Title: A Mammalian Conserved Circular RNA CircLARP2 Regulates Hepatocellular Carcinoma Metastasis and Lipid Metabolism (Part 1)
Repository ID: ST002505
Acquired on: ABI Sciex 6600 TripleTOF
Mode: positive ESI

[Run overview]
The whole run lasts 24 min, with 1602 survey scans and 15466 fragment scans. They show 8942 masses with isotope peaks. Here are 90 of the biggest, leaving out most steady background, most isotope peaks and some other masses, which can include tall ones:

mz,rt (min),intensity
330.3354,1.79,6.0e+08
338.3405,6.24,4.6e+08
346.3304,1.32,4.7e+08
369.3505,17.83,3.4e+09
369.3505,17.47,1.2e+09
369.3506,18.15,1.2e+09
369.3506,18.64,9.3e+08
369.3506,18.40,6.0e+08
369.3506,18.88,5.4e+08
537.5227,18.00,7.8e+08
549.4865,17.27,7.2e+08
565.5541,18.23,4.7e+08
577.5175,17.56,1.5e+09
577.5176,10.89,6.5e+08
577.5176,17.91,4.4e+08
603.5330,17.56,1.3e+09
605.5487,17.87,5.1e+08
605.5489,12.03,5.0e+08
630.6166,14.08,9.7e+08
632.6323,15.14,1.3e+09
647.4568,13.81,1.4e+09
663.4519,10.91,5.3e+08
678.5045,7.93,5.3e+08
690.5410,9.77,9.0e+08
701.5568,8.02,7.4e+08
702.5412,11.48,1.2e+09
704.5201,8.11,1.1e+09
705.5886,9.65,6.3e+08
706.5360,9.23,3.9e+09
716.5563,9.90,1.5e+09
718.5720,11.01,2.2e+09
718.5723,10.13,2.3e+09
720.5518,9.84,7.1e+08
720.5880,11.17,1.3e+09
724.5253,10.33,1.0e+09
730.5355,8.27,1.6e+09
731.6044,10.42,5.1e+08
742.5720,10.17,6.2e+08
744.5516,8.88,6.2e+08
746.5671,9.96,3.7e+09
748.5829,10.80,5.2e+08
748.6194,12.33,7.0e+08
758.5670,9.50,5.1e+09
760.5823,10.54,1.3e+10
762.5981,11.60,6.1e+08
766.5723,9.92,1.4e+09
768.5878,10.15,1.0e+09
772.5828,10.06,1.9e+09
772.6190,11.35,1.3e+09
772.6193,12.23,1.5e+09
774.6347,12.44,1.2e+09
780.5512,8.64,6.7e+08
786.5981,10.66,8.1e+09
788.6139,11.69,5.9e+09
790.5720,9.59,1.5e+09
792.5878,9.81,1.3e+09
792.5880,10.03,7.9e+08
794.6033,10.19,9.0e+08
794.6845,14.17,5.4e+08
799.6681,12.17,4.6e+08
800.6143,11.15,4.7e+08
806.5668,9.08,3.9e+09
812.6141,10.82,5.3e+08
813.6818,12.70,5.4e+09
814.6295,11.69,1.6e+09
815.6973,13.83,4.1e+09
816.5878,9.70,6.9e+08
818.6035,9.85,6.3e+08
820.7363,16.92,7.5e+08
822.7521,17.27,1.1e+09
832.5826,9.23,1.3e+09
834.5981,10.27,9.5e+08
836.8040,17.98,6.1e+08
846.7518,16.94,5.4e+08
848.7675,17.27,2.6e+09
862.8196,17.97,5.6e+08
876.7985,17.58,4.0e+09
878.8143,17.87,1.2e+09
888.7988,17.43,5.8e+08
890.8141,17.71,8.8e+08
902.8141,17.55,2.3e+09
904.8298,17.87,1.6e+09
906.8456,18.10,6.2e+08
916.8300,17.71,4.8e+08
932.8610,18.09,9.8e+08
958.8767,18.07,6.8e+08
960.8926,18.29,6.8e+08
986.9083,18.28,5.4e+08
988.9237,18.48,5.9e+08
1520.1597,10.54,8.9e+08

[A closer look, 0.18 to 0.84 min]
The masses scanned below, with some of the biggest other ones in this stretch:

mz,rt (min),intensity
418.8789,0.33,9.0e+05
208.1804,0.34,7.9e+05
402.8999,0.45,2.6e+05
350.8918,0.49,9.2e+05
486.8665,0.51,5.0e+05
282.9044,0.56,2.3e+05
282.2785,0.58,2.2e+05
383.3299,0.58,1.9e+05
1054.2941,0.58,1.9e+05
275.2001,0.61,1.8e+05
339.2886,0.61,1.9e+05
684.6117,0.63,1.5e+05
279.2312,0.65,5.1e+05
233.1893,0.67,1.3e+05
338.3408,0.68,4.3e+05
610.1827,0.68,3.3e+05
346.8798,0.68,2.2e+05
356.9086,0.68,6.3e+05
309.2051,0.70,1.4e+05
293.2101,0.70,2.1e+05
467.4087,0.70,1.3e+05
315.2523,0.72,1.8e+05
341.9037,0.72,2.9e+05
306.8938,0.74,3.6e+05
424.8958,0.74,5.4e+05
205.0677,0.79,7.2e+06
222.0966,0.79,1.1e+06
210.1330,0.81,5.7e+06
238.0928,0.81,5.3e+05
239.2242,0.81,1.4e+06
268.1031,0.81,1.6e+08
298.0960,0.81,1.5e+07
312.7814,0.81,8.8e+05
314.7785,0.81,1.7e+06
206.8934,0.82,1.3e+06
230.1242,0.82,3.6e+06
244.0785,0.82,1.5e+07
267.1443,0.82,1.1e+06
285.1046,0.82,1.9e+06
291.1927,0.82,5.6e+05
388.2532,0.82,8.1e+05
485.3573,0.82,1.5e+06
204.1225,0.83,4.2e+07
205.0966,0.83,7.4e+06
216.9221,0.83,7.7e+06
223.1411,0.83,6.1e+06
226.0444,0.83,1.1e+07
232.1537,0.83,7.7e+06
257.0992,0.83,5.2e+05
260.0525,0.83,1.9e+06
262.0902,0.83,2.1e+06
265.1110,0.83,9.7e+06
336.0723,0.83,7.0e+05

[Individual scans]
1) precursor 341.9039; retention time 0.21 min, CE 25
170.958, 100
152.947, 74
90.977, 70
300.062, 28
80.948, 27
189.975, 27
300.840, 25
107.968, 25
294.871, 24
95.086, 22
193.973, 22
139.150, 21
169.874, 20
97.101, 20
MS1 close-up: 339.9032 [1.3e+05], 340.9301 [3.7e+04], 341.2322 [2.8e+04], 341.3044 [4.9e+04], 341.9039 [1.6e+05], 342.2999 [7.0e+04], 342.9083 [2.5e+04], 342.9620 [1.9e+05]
Likely inorganic or metal-containing ion.

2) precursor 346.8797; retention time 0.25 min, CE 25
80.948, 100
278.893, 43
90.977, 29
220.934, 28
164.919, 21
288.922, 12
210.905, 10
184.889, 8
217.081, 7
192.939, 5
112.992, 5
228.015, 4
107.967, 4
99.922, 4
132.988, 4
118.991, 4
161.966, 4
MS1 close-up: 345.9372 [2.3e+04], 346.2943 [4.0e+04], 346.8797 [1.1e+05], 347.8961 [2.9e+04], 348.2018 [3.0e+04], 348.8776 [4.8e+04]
Likely inorganic or metal-containing ion.

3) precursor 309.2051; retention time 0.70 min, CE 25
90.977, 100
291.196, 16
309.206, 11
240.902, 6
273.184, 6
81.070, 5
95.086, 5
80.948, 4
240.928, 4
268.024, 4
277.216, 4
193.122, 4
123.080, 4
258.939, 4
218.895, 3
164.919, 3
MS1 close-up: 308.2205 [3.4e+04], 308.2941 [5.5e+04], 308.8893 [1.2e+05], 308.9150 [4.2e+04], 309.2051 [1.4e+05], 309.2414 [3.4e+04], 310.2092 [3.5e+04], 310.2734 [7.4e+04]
Tentative composition C18H29O4+. This ion alone may not settle the call. Some main peaks are unassigned, so the spectrum may be mixed. The spectrum may be mixed.

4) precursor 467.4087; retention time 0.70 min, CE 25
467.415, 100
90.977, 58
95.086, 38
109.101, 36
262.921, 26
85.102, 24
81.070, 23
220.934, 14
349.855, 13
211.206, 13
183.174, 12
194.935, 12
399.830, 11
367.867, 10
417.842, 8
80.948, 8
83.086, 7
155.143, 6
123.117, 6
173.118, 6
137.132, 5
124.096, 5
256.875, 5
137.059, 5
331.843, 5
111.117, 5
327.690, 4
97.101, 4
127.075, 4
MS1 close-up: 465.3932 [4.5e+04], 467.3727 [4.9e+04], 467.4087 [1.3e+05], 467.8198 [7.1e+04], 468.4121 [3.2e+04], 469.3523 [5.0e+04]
By mass alone: 173.118 C9H17O3+, 155.143 C10H19O+, 127.075 C7H11O2+, 123.117 C9H15+, 111.117 C8H15+, 109.101 C8H13+, 97.101 C7H13+, 95.086 C7H11+, 83.086 C6H11+, 81.070 C6H9+. Formula: undetermined. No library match.

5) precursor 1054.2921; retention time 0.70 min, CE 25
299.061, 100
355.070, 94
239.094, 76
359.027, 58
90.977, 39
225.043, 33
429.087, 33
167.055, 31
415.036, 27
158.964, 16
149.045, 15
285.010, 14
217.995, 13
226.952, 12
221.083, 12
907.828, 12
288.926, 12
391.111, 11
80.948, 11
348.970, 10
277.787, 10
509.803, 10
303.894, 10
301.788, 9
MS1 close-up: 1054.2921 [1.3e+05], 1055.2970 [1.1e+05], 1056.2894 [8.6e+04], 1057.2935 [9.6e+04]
Likely siloxane background ion.

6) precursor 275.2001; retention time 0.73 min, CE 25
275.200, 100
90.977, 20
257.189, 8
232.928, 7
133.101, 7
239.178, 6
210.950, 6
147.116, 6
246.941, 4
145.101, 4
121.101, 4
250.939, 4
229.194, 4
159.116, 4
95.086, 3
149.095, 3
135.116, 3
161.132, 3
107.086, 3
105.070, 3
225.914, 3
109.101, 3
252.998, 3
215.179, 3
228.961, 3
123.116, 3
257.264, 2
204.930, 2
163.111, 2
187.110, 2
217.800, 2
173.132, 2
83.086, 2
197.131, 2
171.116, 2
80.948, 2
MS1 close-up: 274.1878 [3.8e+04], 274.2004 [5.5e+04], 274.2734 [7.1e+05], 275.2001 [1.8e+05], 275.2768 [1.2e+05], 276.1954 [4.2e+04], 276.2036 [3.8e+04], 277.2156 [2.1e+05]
Composition C18H27O2+; not identified further.

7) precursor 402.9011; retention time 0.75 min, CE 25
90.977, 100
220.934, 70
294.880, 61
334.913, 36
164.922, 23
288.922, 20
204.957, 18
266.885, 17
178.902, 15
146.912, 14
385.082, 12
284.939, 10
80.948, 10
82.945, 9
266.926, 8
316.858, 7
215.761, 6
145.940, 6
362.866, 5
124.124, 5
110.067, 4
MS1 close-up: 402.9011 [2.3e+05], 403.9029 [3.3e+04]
Likely inorganic or metal-containing ion.

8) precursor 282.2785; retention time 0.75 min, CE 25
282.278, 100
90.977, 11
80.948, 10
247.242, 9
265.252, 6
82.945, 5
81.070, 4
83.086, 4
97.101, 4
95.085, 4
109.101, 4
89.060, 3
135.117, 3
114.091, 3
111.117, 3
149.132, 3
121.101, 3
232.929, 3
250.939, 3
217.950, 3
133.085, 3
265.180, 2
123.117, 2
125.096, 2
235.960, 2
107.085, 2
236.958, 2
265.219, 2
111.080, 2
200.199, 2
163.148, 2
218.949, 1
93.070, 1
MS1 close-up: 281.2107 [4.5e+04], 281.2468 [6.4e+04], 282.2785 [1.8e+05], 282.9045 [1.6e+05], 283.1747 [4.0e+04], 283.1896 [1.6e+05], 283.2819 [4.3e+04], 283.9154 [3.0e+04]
Composition C18H36NO+; not identified further.

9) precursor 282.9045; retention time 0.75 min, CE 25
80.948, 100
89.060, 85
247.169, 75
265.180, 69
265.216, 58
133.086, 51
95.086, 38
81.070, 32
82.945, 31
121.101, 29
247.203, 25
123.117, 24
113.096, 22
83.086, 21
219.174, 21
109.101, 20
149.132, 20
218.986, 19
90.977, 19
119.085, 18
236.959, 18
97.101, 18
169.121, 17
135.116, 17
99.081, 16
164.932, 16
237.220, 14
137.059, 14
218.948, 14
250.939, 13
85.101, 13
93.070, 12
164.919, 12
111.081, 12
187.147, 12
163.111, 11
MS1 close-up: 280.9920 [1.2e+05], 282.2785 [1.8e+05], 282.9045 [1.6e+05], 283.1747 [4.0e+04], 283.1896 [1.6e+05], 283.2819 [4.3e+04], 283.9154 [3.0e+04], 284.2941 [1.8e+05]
By mass alone: 81.070 C6H9+. Formula: undetermined. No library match. The spectrum may be mixed.

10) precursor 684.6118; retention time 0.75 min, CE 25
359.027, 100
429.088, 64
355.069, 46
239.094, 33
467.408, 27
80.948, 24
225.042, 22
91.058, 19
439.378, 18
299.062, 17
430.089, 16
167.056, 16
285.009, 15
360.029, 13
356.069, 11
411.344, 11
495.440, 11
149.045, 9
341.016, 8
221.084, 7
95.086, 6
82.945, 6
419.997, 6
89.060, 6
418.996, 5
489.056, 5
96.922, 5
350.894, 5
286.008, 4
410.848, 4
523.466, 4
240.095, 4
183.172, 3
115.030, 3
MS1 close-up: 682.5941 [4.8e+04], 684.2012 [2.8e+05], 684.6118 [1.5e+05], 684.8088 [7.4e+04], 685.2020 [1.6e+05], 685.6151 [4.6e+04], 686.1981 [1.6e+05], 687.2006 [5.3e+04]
Likely siloxane background ion. The spectrum may be mixed.

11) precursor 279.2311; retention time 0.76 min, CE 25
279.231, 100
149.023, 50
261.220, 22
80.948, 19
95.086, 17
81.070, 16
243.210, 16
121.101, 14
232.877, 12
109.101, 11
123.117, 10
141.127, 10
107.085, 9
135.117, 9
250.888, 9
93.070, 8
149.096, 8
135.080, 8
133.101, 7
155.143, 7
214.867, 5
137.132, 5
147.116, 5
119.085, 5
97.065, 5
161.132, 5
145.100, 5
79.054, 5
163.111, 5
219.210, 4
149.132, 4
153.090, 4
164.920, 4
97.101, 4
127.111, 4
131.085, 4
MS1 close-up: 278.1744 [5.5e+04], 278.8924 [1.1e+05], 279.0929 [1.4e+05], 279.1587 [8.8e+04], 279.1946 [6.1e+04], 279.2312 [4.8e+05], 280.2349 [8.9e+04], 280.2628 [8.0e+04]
Composition C18H31O2+; not identified further. Class: Fatty Acyls.
Peaks:
- 79.054 C6H7+
- 81.070 C6H9+
- 93.070 C7H9+
- 95.086 C7H11+
- 97.065 C6H9O+
- 97.101 C7H13+
- 107.085 C8H11+
- 109.101 C8H13+
- 119.085 C9H11+
- 121.101 C9H13+
- 123.117 C9H15+
- 127.111 C8H15O+
- 131.085 C10H11+
- 133.101 C10H13+
- 135.080 C9H11O+
- 135.117 C10H15+
- 137.132 C10H17+
- 141.127 C9H17O+
- 145.100 C11H13+
- 147.116 C11H15+
- 149.096 C10H13O+
- 149.132 C11H17+
- 153.090 C9H13O2+
- 155.143 C10H19O+
- 161.132 C12H17+
- 163.111 C11H15O+
- 219.210 C16H27+
- 243.210 C18H27+
- 279.231 C18H31O2+ (precursor)

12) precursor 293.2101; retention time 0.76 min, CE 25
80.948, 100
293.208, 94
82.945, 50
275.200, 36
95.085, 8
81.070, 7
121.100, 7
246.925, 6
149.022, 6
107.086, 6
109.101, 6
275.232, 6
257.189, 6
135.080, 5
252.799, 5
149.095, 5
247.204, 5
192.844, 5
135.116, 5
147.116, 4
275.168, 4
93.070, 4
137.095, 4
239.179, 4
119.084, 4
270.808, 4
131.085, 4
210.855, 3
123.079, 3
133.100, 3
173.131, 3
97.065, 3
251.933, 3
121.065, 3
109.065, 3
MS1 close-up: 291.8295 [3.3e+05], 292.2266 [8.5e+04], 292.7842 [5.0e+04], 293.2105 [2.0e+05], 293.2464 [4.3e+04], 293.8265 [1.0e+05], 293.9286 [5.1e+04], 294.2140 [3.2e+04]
Mass differences fit H2O to 275.200. By mass alone: 107.086 C8H11+, 95.085 C7H11+, 81.070 C6H9+. Formula: undetermined. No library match.

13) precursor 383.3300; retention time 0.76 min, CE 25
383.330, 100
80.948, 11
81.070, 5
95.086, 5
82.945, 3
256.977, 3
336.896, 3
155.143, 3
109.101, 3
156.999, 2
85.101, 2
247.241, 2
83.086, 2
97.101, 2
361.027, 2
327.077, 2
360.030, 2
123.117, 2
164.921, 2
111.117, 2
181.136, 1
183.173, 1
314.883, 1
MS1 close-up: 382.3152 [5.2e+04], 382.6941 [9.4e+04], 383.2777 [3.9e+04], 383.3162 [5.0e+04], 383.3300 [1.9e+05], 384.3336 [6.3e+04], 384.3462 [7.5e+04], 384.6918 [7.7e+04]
Tentative composition C27H43O+. The call may need more than this one scan.

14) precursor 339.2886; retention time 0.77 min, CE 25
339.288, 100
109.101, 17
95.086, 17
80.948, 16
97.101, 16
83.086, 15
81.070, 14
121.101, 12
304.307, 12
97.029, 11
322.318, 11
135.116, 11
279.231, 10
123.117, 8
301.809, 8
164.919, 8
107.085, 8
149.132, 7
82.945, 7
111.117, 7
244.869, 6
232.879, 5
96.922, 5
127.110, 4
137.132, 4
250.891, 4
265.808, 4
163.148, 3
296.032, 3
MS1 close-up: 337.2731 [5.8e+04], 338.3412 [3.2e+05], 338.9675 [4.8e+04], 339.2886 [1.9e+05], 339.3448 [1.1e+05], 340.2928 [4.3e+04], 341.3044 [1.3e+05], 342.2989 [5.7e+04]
Tentatively the lipid MG 18:1 (C21H40O4, [M+H-H2O]+).
Peaks:
- 81.070 C6H9+
- 83.086 C6H11+
- 95.086 C7H11+
- 97.029 C5H5O2+
- 97.101 C7H13+
- 107.085 C8H11+
- 109.101 C8H13+
- 111.117 C8H15+
- 121.101 C9H13+
- 123.117 C9H15+
- 135.116 C10H15+
- 137.132 C10H17+
- 149.132 C11H17+
- 163.148 C12H19+
- 279.231 C18H31O2+
- 339.288 C21H39O3+ (precursor)

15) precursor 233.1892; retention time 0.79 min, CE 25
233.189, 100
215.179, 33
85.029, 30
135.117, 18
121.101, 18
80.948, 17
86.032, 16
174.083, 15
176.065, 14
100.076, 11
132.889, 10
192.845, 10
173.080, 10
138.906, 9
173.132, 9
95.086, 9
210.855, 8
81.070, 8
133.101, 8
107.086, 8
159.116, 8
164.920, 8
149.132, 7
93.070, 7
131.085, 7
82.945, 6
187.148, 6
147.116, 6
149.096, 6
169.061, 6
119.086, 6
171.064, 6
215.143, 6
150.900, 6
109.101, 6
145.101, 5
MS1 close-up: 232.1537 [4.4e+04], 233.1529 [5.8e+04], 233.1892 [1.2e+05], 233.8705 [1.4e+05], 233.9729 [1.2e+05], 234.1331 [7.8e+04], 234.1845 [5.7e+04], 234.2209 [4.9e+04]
Composition C16H25O+; not identified further.

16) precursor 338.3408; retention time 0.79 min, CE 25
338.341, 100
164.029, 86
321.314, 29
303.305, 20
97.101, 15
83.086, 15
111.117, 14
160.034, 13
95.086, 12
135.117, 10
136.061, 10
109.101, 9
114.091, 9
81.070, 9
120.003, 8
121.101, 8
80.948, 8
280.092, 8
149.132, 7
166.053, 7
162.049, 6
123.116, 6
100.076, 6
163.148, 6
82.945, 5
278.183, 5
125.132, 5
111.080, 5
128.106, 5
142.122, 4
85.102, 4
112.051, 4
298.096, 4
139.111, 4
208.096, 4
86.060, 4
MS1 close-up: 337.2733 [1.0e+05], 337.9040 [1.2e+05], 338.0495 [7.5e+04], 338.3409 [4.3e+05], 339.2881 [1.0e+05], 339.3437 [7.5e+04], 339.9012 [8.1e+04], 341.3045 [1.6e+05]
Composition C22H44NO+; not identified further.

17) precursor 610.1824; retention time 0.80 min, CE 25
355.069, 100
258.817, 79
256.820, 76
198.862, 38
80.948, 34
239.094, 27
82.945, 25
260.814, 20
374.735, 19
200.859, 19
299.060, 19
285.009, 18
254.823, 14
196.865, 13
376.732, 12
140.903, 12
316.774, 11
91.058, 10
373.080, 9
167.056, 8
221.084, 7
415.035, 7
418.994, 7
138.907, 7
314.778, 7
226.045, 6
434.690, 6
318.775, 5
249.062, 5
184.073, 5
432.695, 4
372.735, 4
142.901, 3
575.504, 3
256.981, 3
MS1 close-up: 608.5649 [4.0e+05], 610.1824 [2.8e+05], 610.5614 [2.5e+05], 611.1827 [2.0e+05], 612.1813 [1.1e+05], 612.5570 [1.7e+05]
Likely siloxane background ion. This scan alone may not settle the call.

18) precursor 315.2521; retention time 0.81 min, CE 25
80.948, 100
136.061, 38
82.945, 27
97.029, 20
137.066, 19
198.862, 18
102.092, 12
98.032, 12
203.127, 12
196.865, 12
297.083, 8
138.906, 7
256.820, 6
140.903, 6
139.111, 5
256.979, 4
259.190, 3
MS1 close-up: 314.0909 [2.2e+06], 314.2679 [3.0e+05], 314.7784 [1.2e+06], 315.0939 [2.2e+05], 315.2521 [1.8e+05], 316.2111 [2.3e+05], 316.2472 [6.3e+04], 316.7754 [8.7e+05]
Composition C18H35O4+; not identified further. This scan alone may not settle the call. Some main peaks are unassigned, so the spectrum may be mixed. The spectrum may be mixed.

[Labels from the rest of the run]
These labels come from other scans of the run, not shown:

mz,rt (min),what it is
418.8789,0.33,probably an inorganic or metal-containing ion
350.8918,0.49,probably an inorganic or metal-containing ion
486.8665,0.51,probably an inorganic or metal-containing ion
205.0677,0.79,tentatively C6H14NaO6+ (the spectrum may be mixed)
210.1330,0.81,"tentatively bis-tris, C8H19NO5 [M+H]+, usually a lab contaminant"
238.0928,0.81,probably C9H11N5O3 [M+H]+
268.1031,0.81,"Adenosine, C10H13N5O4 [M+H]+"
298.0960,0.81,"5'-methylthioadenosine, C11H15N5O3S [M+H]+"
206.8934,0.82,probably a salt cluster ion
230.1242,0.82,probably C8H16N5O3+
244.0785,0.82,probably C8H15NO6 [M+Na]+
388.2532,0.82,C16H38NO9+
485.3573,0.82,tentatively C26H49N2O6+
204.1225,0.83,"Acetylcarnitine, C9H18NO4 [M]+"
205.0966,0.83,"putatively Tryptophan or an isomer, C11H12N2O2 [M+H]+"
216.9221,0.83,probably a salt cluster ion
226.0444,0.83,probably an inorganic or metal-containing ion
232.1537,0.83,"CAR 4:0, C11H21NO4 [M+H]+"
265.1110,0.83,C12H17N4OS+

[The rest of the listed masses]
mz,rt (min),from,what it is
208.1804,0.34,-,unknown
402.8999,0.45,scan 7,probably an inorganic or metal-containing ion
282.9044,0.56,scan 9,unknown
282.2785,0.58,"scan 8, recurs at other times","probably C18H36NO+ (perhaps background, or a peak's tail)"
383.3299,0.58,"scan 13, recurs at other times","tentatively C27H43O+ (perhaps background, or a peak's tail)"
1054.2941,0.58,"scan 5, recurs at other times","probably a siloxane background ion (perhaps background, or a peak's tail)"
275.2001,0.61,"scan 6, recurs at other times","probably C18H27O2+ (perhaps background, or a peak's tail)"
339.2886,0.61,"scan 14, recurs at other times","tentatively MG 18:1, C21H40O4 [M+H-H2O]+ (perhaps background, or a peak's tail)"
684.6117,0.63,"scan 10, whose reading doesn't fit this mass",unknown
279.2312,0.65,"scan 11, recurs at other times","C18H31O2+ (perhaps background, or a peak's tail)"
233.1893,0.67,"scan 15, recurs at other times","probably C16H25O+ (perhaps background, or a peak's tail)"
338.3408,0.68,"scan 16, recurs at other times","probably C22H44NO+ (perhaps background, or a peak's tail)"
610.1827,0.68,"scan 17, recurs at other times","probably a siloxane background ion (perhaps background, or a peak's tail)"
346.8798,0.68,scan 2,probably an inorganic or metal-containing ion
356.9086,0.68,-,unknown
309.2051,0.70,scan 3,tentatively C18H29O4+ (the spectrum may be mixed)
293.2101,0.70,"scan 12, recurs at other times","unknown (perhaps background, or a peak's tail)"
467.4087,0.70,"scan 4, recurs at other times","unknown (perhaps background, or a peak's tail)"
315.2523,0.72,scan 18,probably C18H35O4+ (the spectrum may be mixed)
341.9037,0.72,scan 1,probably an inorganic or metal-containing ion
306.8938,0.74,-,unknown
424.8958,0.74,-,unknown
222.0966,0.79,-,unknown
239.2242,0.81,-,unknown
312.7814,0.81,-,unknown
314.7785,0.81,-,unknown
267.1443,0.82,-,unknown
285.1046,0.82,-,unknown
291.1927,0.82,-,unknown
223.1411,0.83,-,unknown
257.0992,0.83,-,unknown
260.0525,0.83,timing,probably [M+K]+ of the molecule that gives 244.0785 (C8H15NO6)
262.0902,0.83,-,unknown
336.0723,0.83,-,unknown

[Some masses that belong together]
- At 0.82 min, 2 masses probably come from one molecule, C8H15NO6: 244.0785 [M+Na]+ and 260.0525 [M+K]+.